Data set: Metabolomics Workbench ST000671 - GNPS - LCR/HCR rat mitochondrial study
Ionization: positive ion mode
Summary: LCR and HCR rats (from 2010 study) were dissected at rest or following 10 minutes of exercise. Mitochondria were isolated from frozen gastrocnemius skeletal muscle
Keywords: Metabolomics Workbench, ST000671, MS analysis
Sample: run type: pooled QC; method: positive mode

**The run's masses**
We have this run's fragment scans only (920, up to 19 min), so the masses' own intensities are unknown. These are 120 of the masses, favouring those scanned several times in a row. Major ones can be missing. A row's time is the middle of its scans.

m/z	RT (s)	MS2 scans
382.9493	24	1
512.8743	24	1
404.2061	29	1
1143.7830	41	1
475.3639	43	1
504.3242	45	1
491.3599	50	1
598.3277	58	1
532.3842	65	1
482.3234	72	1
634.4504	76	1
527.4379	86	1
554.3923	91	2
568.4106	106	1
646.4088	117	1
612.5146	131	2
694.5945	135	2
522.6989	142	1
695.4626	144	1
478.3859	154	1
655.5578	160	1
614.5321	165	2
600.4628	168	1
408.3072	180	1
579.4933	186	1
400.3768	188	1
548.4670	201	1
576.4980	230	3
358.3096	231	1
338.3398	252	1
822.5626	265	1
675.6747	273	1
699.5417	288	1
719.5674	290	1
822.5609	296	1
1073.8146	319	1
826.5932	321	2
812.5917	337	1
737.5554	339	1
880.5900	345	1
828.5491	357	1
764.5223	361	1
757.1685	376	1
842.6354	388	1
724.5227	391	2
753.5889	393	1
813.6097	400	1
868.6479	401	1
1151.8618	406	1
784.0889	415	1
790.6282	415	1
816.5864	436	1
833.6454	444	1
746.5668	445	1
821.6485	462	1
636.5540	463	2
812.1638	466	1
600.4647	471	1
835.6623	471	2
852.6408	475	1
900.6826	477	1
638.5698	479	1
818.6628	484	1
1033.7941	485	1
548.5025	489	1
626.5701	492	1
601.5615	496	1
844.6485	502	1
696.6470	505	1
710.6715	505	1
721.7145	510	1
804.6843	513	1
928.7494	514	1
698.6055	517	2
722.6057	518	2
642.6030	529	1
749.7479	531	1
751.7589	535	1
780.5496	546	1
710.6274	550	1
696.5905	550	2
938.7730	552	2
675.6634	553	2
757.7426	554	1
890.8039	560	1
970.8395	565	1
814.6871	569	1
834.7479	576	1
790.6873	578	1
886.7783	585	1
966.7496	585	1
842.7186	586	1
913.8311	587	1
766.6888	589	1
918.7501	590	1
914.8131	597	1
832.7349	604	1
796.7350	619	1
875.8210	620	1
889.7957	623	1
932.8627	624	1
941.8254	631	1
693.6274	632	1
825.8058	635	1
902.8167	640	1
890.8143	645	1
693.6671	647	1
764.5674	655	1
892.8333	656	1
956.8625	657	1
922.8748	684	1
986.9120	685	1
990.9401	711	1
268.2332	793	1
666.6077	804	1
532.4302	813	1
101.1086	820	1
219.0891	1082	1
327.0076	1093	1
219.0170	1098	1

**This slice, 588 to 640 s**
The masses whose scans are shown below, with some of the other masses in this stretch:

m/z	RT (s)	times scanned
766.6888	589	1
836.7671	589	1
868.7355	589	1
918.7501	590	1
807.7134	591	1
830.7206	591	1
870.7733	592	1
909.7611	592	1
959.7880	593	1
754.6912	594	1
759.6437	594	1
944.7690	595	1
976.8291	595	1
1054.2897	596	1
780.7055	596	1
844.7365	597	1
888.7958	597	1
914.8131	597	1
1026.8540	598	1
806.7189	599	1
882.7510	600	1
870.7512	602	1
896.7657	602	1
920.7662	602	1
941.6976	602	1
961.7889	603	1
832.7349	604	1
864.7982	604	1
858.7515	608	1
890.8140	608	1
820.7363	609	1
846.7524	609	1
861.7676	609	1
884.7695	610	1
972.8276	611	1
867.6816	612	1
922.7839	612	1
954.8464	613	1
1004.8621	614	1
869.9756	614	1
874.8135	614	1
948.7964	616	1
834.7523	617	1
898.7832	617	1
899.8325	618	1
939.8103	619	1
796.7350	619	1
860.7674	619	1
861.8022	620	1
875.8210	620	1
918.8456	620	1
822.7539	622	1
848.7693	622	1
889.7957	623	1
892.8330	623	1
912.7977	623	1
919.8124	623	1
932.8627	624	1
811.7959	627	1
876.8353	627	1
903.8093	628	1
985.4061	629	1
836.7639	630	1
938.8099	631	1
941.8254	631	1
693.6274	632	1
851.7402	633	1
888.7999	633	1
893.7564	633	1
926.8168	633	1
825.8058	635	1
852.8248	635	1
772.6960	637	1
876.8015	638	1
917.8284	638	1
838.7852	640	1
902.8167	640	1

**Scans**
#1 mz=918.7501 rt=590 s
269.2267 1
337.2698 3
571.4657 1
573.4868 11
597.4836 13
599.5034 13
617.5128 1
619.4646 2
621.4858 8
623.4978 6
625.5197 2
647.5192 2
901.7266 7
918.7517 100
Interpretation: triacylglycerol; TG 56:9; C59H96O6; [M+NH4]+.
Annotated peaks: m/z 918.7517 C59H100NO6+ precursor | m/z 901.7266 C59H97O6+ | m/z 625.5197 C41H69O4+ | m/z 621.4858 C41H65O4+ | m/z 617.5128 C39H69O5+ | m/z 599.5034 C39H67O4+ | m/z 597.4836 C39H65O4+ | m/z 573.4868 C37H65O4+ | m/z 269.2267 C20H29+

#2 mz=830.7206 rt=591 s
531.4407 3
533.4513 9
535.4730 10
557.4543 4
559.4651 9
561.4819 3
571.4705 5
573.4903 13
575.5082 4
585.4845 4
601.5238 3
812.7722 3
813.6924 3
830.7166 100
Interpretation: Ion formula C52H96NO6+; adduct and structure open. Confidence 0.99. Class: Glycerolipids.
Annotated peaks: m/z 830.7166 C52H96NO6+ precursor | m/z 813.6924 C52H93O6+ | m/z 585.4845 C38H65O4+ | m/z 573.4903 C37H65O4+ | m/z 571.4705 C37H63O4+ | m/z 557.4543 C36H61O4+ | m/z 535.4730 C34H63O4+ | m/z 531.4407 C34H59O4+

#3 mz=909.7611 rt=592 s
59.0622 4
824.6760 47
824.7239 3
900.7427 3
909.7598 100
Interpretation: Ion formula C57H101N2O6+; adduct and structure open. This ion alone may not settle the call. Confidence 0.95.
Annotated peaks: m/z 909.7598 C57H101N2O6+ precursor | m/z 824.6760 C52H90NO6+

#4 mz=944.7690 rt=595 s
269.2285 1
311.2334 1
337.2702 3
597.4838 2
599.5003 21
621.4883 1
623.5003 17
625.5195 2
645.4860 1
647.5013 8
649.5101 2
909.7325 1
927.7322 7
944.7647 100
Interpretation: Ion formula C61H102NO6+; adduct and structure open. Confidence 1.00.
Annotated peaks: m/z 944.7647 C61H102NO6+ precursor | m/z 909.7325 C61H97O5+ | m/z 647.5013 C43H67O4+ | m/z 645.4860 C43H65O4+ | m/z 625.5195 C41H69O4+ | m/z 623.5003 C41H67O4+ | m/z 621.4883 C41H65O4+ | m/z 599.5003 C39H67O4+ | m/z 597.4838 C39H65O4+

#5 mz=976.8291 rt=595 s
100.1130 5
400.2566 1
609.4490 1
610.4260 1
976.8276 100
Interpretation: Ion formula C63H110NO6+; adduct and structure open. Confidence 0.93.
Annotated peaks: m/z 976.8276 C63H110NO6+ precursor | m/z 610.4260 C38H58O6+• | m/z 609.4490 C39H61O5+ | m/z 100.1130 C6H14N+

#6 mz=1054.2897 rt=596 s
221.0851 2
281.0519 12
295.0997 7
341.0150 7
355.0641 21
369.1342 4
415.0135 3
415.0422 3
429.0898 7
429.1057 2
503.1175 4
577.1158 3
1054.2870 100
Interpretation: Reads as siloxane background ion. Confidence 0.95.

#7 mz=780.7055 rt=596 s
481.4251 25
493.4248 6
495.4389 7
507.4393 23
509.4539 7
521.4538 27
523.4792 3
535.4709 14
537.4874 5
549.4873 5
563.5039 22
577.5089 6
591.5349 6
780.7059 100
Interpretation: Ion formula C48H94NO6+; adduct and structure open. Confidence 1.00.
Annotated peaks: m/z 780.7059 C48H94NO6+ precursor | m/z 591.5349 C38H71O4+ | m/z 577.5089 C36H67NO4+• | m/z 563.5039 C36H67O4+ | m/z 549.4873 C35H65O4+ | m/z 537.4874 C34H65O4+ | m/z 535.4709 C34H63O4+ | m/z 521.4538 C33H61O4+ | m/z 509.4539 C32H61O4+ | m/z 507.4393 C32H59O4+ | m/z 495.4389 C31H59O4+ | m/z 493.4248 C31H57O4+ | m/z 481.4251 C30H57O4+

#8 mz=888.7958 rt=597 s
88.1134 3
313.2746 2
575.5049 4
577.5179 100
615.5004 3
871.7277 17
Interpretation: Ion C56H106NO6+, likely [M+NH4]+ of C56H102O6; structure open. Confidence 0.91.
Annotated peaks: m/z 577.5179 C37H69O4+ | m/z 575.5049 C37H67O4+

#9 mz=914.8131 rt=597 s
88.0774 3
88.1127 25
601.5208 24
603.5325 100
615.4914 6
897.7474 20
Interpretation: Ion formula C58H108NO6+; adduct and structure open. Confidence 0.99.
Annotated peaks: m/z 603.5325 C39H71O4+ | m/z 601.5208 C39H69O4+

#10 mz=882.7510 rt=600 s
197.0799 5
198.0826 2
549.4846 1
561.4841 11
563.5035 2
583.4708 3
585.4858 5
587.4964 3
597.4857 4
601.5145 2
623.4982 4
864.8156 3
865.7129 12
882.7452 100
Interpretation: Formula only (level 4): ion C56H100NO6+; adduct uncertain.
Annotated peaks: m/z 882.7452 C56H100NO6+ precursor | m/z 597.4857 C39H65O4+ | m/z 585.4858 C38H65O4+ | m/z 583.4708 C38H63O4+ | m/z 563.5035 C36H67O4+ | m/z 561.4841 C36H65O4+ | m/z 549.4846 C35H65O4+ | m/z 197.0799 C10H13O4+

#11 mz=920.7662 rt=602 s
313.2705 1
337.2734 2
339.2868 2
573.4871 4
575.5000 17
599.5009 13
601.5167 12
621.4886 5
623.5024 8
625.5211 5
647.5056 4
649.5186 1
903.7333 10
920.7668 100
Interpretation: Ion formula C59H102NO6+; adduct and structure open. Confidence 1.00. Class: Glycerolipids.
Annotated peaks: m/z 920.7668 C59H102NO6+ precursor | m/z 649.5186 C43H69O4+ | m/z 647.5056 C43H67O4+ | m/z 625.5211 C41H69O4+ | m/z 623.5024 C41H67O4+ | m/z 621.4886 C41H65O4+ | m/z 601.5167 C39H69O4+ | m/z 599.5009 C39H67O4+ | m/z 575.5000 C37H67O4+ | m/z 573.4871 C37H65O4+ | m/z 337.2734 C21H37O3+

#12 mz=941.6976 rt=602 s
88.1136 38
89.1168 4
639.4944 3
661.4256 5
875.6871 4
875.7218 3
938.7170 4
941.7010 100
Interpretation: Ion formula C59H98KO6+; adduct and structure open. This ion alone may not settle the call.

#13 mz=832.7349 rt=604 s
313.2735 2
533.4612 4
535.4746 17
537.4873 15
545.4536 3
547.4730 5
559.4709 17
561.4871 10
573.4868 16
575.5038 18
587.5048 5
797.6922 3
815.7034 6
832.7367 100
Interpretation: Ion formula C52H98NO6+; adduct and structure open. Confidence 1.00.
Annotated peaks: m/z 832.7367 C52H98NO6+ precursor | m/z 587.5048 C38H67O4+ | m/z 575.5038 C37H67O4+ | m/z 573.4868 C37H65O4+ | m/z 561.4871 C36H65O4+ | m/z 559.4709 C36H63O4+ | m/z 547.4730 C35H63O4+ | m/z 545.4536 C35H61O4+ | m/z 537.4873 C34H65O4+ | m/z 535.4746 C34H63O4+ | m/z 313.2735 C19H37O3+

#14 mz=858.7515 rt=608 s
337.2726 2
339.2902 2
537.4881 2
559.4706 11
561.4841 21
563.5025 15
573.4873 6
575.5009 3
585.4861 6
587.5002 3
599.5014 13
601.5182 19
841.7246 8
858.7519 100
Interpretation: Lipid: TG 51:4 (C54H96O6, [M+NH4]+).
Annotated peaks: m/z 858.7519 C54H100NO6+ precursor | m/z 841.7246 C54H97O6+ | m/z 601.5182 C39H69O4+ | m/z 599.5014 C39H67O4+ | m/z 587.5002 C38H67O4+ | m/z 585.4861 C38H65O4+ | m/z 575.5009 C37H67O4+ | m/z 573.4873 C37H65O4+ | m/z 563.5025 C36H67O4+ | m/z 561.4841 C36H65O4+ | m/z 559.4706 C36H63O4+ | m/z 537.4881 C34H65O4+ | m/z 339.2902 C21H39O3+ | m/z 337.2726 C21H37O3+

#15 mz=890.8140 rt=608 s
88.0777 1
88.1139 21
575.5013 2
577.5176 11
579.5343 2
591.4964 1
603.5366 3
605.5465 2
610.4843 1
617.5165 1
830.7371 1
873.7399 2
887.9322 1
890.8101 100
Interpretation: Ion formula C56H108NO6+; adduct and structure open.

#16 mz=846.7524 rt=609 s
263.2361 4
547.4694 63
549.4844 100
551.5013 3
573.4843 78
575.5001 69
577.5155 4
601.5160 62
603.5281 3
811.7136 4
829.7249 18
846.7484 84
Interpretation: [M+NH4]+ of TG 50:3, C53H96O6 (rule-based lipid annotation).
Annotated peaks: m/z 846.7484 C53H100NO6+ precursor | m/z 829.7249 C53H97O6+ | m/z 601.5160 C39H69O4+ | m/z 575.5001 C37H67O4+ | m/z 573.4843 C37H65O4+ | m/z 549.4844 C35H65O4+ | m/z 547.4694 C35H63O4+ | m/z 263.2361 C18H31O+

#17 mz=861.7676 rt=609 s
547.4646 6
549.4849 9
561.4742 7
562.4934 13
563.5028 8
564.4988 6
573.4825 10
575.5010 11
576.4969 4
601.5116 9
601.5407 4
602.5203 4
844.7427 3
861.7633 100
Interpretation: Best ion formula, uncertain: C54H102NO6+. What was isolated is the M+1 isotope of that ion. Confidence 0.74.

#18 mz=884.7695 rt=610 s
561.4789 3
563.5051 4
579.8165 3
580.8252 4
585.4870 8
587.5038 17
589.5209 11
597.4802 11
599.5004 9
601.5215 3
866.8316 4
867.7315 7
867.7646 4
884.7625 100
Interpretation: The ion is best explained as C56H102NO6+.
Annotated peaks: m/z 884.7625 C56H102NO6+ precursor | m/z 867.7646 C56H101NO5+• | m/z 601.5215 C39H69O4+ | m/z 599.5004 C39H67O4+ | m/z 589.5209 C38H69O4+ | m/z 587.5038 C38H67O4+ | m/z 585.4870 C38H65O4+ | m/z 563.5051 C36H67O4+ | m/z 561.4789 C35H63NO4+•

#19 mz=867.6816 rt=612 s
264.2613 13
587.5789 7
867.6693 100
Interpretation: Appears at about the same time as scan 16, and together they fit one molecule, C53H96O6, as [M+NH4]+ there and [M+K]+ here. That would make the ion C53H96KO6+.

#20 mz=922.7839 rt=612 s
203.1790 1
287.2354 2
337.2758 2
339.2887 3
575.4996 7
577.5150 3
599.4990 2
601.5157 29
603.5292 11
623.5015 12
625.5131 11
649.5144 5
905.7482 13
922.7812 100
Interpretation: Ion formula C59H104NO6+; adduct and structure open. Confidence 1.00.
Annotated peaks: m/z 922.7812 C59H104NO6+ precursor | m/z 649.5144 C43H69O4+ | m/z 623.5015 C41H67O4+ | m/z 601.5157 C39H69O4+ | m/z 577.5150 C37H69O4+ | m/z 575.4996 C37H67O4+ | m/z 339.2887 C21H39O3+ | m/z 287.2354 C20H31O+ | m/z 203.1790 C15H23+

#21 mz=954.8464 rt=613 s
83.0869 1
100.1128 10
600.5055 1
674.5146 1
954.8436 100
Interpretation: Best ion formula, uncertain: C61H112NO6+. Confidence 0.64.

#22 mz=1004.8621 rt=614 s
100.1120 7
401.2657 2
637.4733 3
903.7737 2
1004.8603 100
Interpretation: Best ion formula, uncertain: C65H114NO6+. Confidence 0.74.
Annotated peaks: m/z 1004.8603 C65H114NO6+ precursor | m/z 903.7737 C60H103O5+ | m/z 637.4733 C40H63NO5+• | m/z 401.2657 C25H37O4+

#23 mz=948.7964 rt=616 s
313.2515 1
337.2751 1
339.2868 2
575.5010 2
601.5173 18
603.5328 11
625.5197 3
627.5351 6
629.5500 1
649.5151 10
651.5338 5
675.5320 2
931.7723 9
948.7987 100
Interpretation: Lipid: TG 58:8 (C61H102O6, [M+NH4]+).
Annotated peaks: m/z 948.7987 C61H106NO6+ precursor | m/z 931.7723 C61H103O6+ | m/z 675.5320 C45H71O4+ | m/z 651.5338 C43H71O4+ | m/z 649.5151 C43H69O4+ | m/z 629.5500 C41H73O4+ | m/z 627.5351 C41H71O4+ | m/z 625.5197 C41H69O4+ | m/z 603.5328 C39H71O4+ | m/z 601.5173 C39H69O4+ | m/z 575.5010 C37H67O4+ | m/z 337.2751 C21H37O3+ | m/z 313.2515 C22H33O+

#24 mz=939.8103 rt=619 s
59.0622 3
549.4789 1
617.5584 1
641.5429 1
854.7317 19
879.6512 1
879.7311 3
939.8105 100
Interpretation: Ion formula C59H107N2O6+; adduct and structure open. This ion alone may not settle the call. Confidence 0.94.
Annotated peaks: m/z 939.8105 C59H107N2O6+ precursor | m/z 879.7311 C56H97NO6+• | m/z 641.5429 C37H73N2O6+ | m/z 549.4789 C37H61N2O+

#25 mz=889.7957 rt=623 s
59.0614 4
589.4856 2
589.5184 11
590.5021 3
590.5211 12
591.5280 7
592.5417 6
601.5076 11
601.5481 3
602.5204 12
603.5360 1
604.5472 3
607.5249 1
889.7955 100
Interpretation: Best ion formula, uncertain: C55H105N2O6+. This ion alone may not settle the call. Confidence 0.53.
Annotated peaks: m/z 889.7955 C55H105N2O6+ precursor | m/z 604.5472 C35H74NO6+ | m/z 603.5360 C39H71O4+ | m/z 601.5481 C35H73N2O5+ | m/z 601.5076 C38H67NO4+• | m/z 591.5280 C33H71N2O6+ | m/z 590.5021 C36H66N2O4+• | m/z 589.4856 C37H65O5+ | m/z 59.0614 C2H7N2+

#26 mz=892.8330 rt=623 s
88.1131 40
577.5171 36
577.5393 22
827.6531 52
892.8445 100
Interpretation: Best ion formula, uncertain: C56H110NO6+. Confidence 0.82.
Annotated peaks: m/z 577.5171 C37H69O4+

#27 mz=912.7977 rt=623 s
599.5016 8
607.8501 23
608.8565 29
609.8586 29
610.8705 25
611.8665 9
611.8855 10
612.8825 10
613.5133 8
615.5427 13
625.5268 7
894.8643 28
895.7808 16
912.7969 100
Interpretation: Best ion formula, uncertain: C58H106NO6+.

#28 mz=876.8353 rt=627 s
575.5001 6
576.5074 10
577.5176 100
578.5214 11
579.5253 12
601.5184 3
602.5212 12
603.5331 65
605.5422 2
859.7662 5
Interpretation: Best ion formula, uncertain: C56H110NO5+. This ion alone may not settle the call. Confidence 0.58.
Annotated peaks: m/z 577.5176 C37H69O4+ | m/z 576.5074 C37H68O4+•

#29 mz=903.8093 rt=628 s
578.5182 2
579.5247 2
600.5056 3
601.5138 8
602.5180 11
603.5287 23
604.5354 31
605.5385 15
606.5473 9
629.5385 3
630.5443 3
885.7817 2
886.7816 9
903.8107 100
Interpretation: Best ion formula, uncertain: C56H107N2O6+. This ion alone may not settle the call. Confidence 0.75.
Annotated peaks: m/z 903.8107 C56H107N2O6+ precursor | m/z 886.7816 C56H104NO6+ | m/z 630.5443 C40H72NO4+ | m/z 606.5473 C38H72NO4+ | m/z 603.5287 C34H71N2O6+ | m/z 602.5180 C38H68NO4+ | m/z 601.5138 C34H69N2O6+ | m/z 578.5182 C36H68NO4+

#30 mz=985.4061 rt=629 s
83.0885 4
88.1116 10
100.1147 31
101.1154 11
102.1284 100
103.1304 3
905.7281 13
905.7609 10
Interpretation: Low-mass fragments fit 102.1284 C6H16N+, 88.1116 C5H14N+.

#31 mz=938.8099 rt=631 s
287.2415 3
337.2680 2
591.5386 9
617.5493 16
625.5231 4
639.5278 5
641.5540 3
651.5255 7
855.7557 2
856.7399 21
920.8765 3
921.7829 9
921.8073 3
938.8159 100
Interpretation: Ion formula C60H108NO6+; adduct and structure open. Confidence 0.99.
Annotated peaks: m/z 938.8159 C60H108NO6+ precursor | m/z 856.7399 C54H98NO6+ | m/z 855.7557 C59H99O3+ | m/z 651.5255 C42H69NO4+• | m/z 641.5540 C42H73O4+ | m/z 625.5231 C41H69O4+ | m/z 617.5493 C40H73O4+

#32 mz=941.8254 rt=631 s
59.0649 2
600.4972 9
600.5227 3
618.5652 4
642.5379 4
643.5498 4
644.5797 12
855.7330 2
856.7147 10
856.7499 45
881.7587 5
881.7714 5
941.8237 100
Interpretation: Best ion formula, uncertain: C59H109N2O6+. This ion alone may not settle the call. Confidence 0.74.
Annotated peaks: m/z 941.8237 C59H109N2O6+ precursor | m/z 881.7714 C56H101N2O5+ | m/z 881.7587 C57H101O6+ | m/z 856.7499 C58H98NO3+ | m/z 644.5797 C38H78NO6+ | m/z 618.5652 C36H76NO6+ | m/z 600.4972 C38H66NO4+

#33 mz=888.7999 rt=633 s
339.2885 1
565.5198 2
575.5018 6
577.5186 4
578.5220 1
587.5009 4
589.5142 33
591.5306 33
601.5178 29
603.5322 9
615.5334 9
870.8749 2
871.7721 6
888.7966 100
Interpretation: Level 3: TG 53:3 | C56H102O6 | [M+NH4]+.
Annotated peaks: m/z 888.7966 C56H106NO6+ precursor | m/z 871.7721 C56H103O6+ | m/z 615.5334 C40H71O4+ | m/z 603.5322 C39H71O4+ | m/z 601.5178 C39H69O4+ | m/z 591.5306 C38H71O4+ | m/z 587.5009 C38H67O4+ | m/z 577.5186 C37H69O4+ | m/z 575.5018 C37H67O4+ | m/z 565.5198 C36H69O4+

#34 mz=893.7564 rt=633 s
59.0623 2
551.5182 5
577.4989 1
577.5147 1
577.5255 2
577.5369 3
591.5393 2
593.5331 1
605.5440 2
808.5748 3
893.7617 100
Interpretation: Appears at about the same time as scan 33, and the two masses fit one molecule, C56H102O6, as [M+NH4]+ there and [M+Na]+ here. So this ion is probably C56H102NaO6+.
Annotated peaks: m/z 893.7617 C56H102NaO6+ precursor | m/z 605.5440 C37H74NaO4+ | m/z 593.5331 C41H69O2+ | m/z 591.5393 C38H71O4+ | m/z 577.5369 C41H69O+ | m/z 577.5147 C35H70NaO4+ | m/z 577.4989 C38H66NaO2+

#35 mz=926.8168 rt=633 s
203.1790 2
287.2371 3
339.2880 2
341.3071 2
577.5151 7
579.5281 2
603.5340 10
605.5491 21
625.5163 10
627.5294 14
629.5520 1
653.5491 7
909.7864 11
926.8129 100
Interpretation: Level 3: TG 56:5 | C59H104O6 | [M+NH4]+.
Annotated peaks: m/z 926.8129 C59H108NO6+ precursor | m/z 909.7864 C59H105O6+ | m/z 653.5491 C43H73O4+ | m/z 629.5520 C41H73O4+ | m/z 625.5163 C41H69O4+ | m/z 605.5491 C39H73O4+ | m/z 603.5340 C39H71O4+ | m/z 577.5151 C37H69O4+ | m/z 341.3071 C21H41O3+ | m/z 339.2880 C21H39O3+ | m/z 287.2371 C20H31O+ | m/z 203.1790 C15H23+

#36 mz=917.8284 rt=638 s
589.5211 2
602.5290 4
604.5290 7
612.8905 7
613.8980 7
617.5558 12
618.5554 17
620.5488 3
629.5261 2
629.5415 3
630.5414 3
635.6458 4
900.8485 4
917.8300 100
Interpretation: Ion formula C57H109N2O6+; adduct and structure open. This ion alone may not settle the call. Confidence 0.93.
Annotated peaks: m/z 917.8300 C57H109N2O6+ precursor | m/z 630.5414 C40H72NO4+ | m/z 629.5415 C40H71NO4+• | m/z 620.5488 C38H72N2O4+• | m/z 604.5290 C38H70NO4+ | m/z 602.5290 C39H70O4+• | m/z 589.5211 C38H69O4+

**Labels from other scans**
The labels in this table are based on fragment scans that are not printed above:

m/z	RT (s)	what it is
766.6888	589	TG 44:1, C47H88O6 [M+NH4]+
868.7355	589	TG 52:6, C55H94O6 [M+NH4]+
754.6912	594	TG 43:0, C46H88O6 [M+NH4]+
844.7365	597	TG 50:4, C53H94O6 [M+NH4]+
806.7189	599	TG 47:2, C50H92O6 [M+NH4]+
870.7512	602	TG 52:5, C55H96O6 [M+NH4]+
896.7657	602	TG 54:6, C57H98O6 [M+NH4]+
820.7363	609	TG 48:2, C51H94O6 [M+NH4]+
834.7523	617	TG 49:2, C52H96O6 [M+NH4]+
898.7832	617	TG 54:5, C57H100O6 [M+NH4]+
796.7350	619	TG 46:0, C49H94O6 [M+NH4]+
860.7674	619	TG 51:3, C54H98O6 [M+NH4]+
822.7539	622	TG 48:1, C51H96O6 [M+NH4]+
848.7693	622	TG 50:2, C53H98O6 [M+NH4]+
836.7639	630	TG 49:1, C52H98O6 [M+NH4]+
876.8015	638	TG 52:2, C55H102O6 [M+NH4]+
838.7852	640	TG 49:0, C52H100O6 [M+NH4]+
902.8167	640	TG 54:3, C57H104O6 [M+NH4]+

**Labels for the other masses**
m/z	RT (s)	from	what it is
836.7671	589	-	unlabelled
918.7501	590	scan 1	TG 56:9, C59H96O6 [M+NH4]+
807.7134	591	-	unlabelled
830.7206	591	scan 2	C52H96NO6+
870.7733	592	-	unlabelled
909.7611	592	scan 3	probably C57H101N2O6+
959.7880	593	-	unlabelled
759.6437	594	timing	probably [M+Na]+ of the molecule that gives 754.6912 (TG 43:0)
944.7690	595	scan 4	C61H102NO6+
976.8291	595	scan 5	C63H110NO6+
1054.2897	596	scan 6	probably a siloxane background ion
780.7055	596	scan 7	C48H94NO6+
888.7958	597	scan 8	probably C56H102O6 [M+NH4]+
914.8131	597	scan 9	C58H108NO6+
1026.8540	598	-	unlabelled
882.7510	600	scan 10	C56H100NO6+
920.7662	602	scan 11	C59H102NO6+
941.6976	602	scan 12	probably C59H98KO6+
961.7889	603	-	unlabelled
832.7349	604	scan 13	C52H98NO6+
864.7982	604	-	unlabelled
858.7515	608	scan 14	TG 51:4, C54H96O6 [M+NH4]+
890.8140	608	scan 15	probably C56H108NO6+
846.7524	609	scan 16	TG 50:3, C53H96O6 [M+NH4]+
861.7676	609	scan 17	perhaps an isotope peak of C54H102NO6+
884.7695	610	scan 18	C56H102NO6+
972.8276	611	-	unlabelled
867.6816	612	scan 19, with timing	probably [M+K]+ of the molecule that gives 846.7524 (TG 50:3)
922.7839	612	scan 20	C59H104NO6+
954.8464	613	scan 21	tentatively C61H112NO6+
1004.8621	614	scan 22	tentatively C65H114NO6+
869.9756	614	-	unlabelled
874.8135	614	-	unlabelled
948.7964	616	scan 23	TG 58:8, C61H102O6 [M+NH4]+
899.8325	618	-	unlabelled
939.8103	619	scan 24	probably C59H107N2O6+
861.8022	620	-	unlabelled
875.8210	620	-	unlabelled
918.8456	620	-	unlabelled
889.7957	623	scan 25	tentatively C55H105N2O6+
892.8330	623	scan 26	tentatively C56H110NO6+
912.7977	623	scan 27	tentatively C58H106NO6+
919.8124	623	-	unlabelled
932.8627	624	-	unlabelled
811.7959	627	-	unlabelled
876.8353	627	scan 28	tentatively C56H110NO5+
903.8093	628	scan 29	tentatively C56H107N2O6+
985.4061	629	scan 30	unlabelled
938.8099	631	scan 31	C60H108NO6+
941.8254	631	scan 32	tentatively C59H109N2O6+
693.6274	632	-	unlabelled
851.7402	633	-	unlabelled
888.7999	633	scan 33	TG 53:3, C56H102O6 [M+NH4]+
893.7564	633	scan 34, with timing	probably [M+Na]+ of the molecule that gives 888.7999 (TG 53:3)
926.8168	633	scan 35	TG 56:5, C59H104O6 [M+NH4]+
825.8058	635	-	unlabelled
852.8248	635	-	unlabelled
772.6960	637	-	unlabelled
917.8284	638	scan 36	probably C57H109N2O6+

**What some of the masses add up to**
- At 594 s, 2 masses probably come from one molecule, TG 43:0 (C46H88O6): 754.6912 [M+NH4]+ and 759.6437 [M+Na]+.
- At 609 s, 2 masses probably come from one molecule, TG 50:3 (C53H96O6): 846.7524 [M+NH4]+ and 867.6816 [M+K]+.
- At 633 s, 2 masses probably come from one molecule, TG 53:3 (C56H102O6): 888.7999 [M+NH4]+ and 893.7564 [M+Na]+.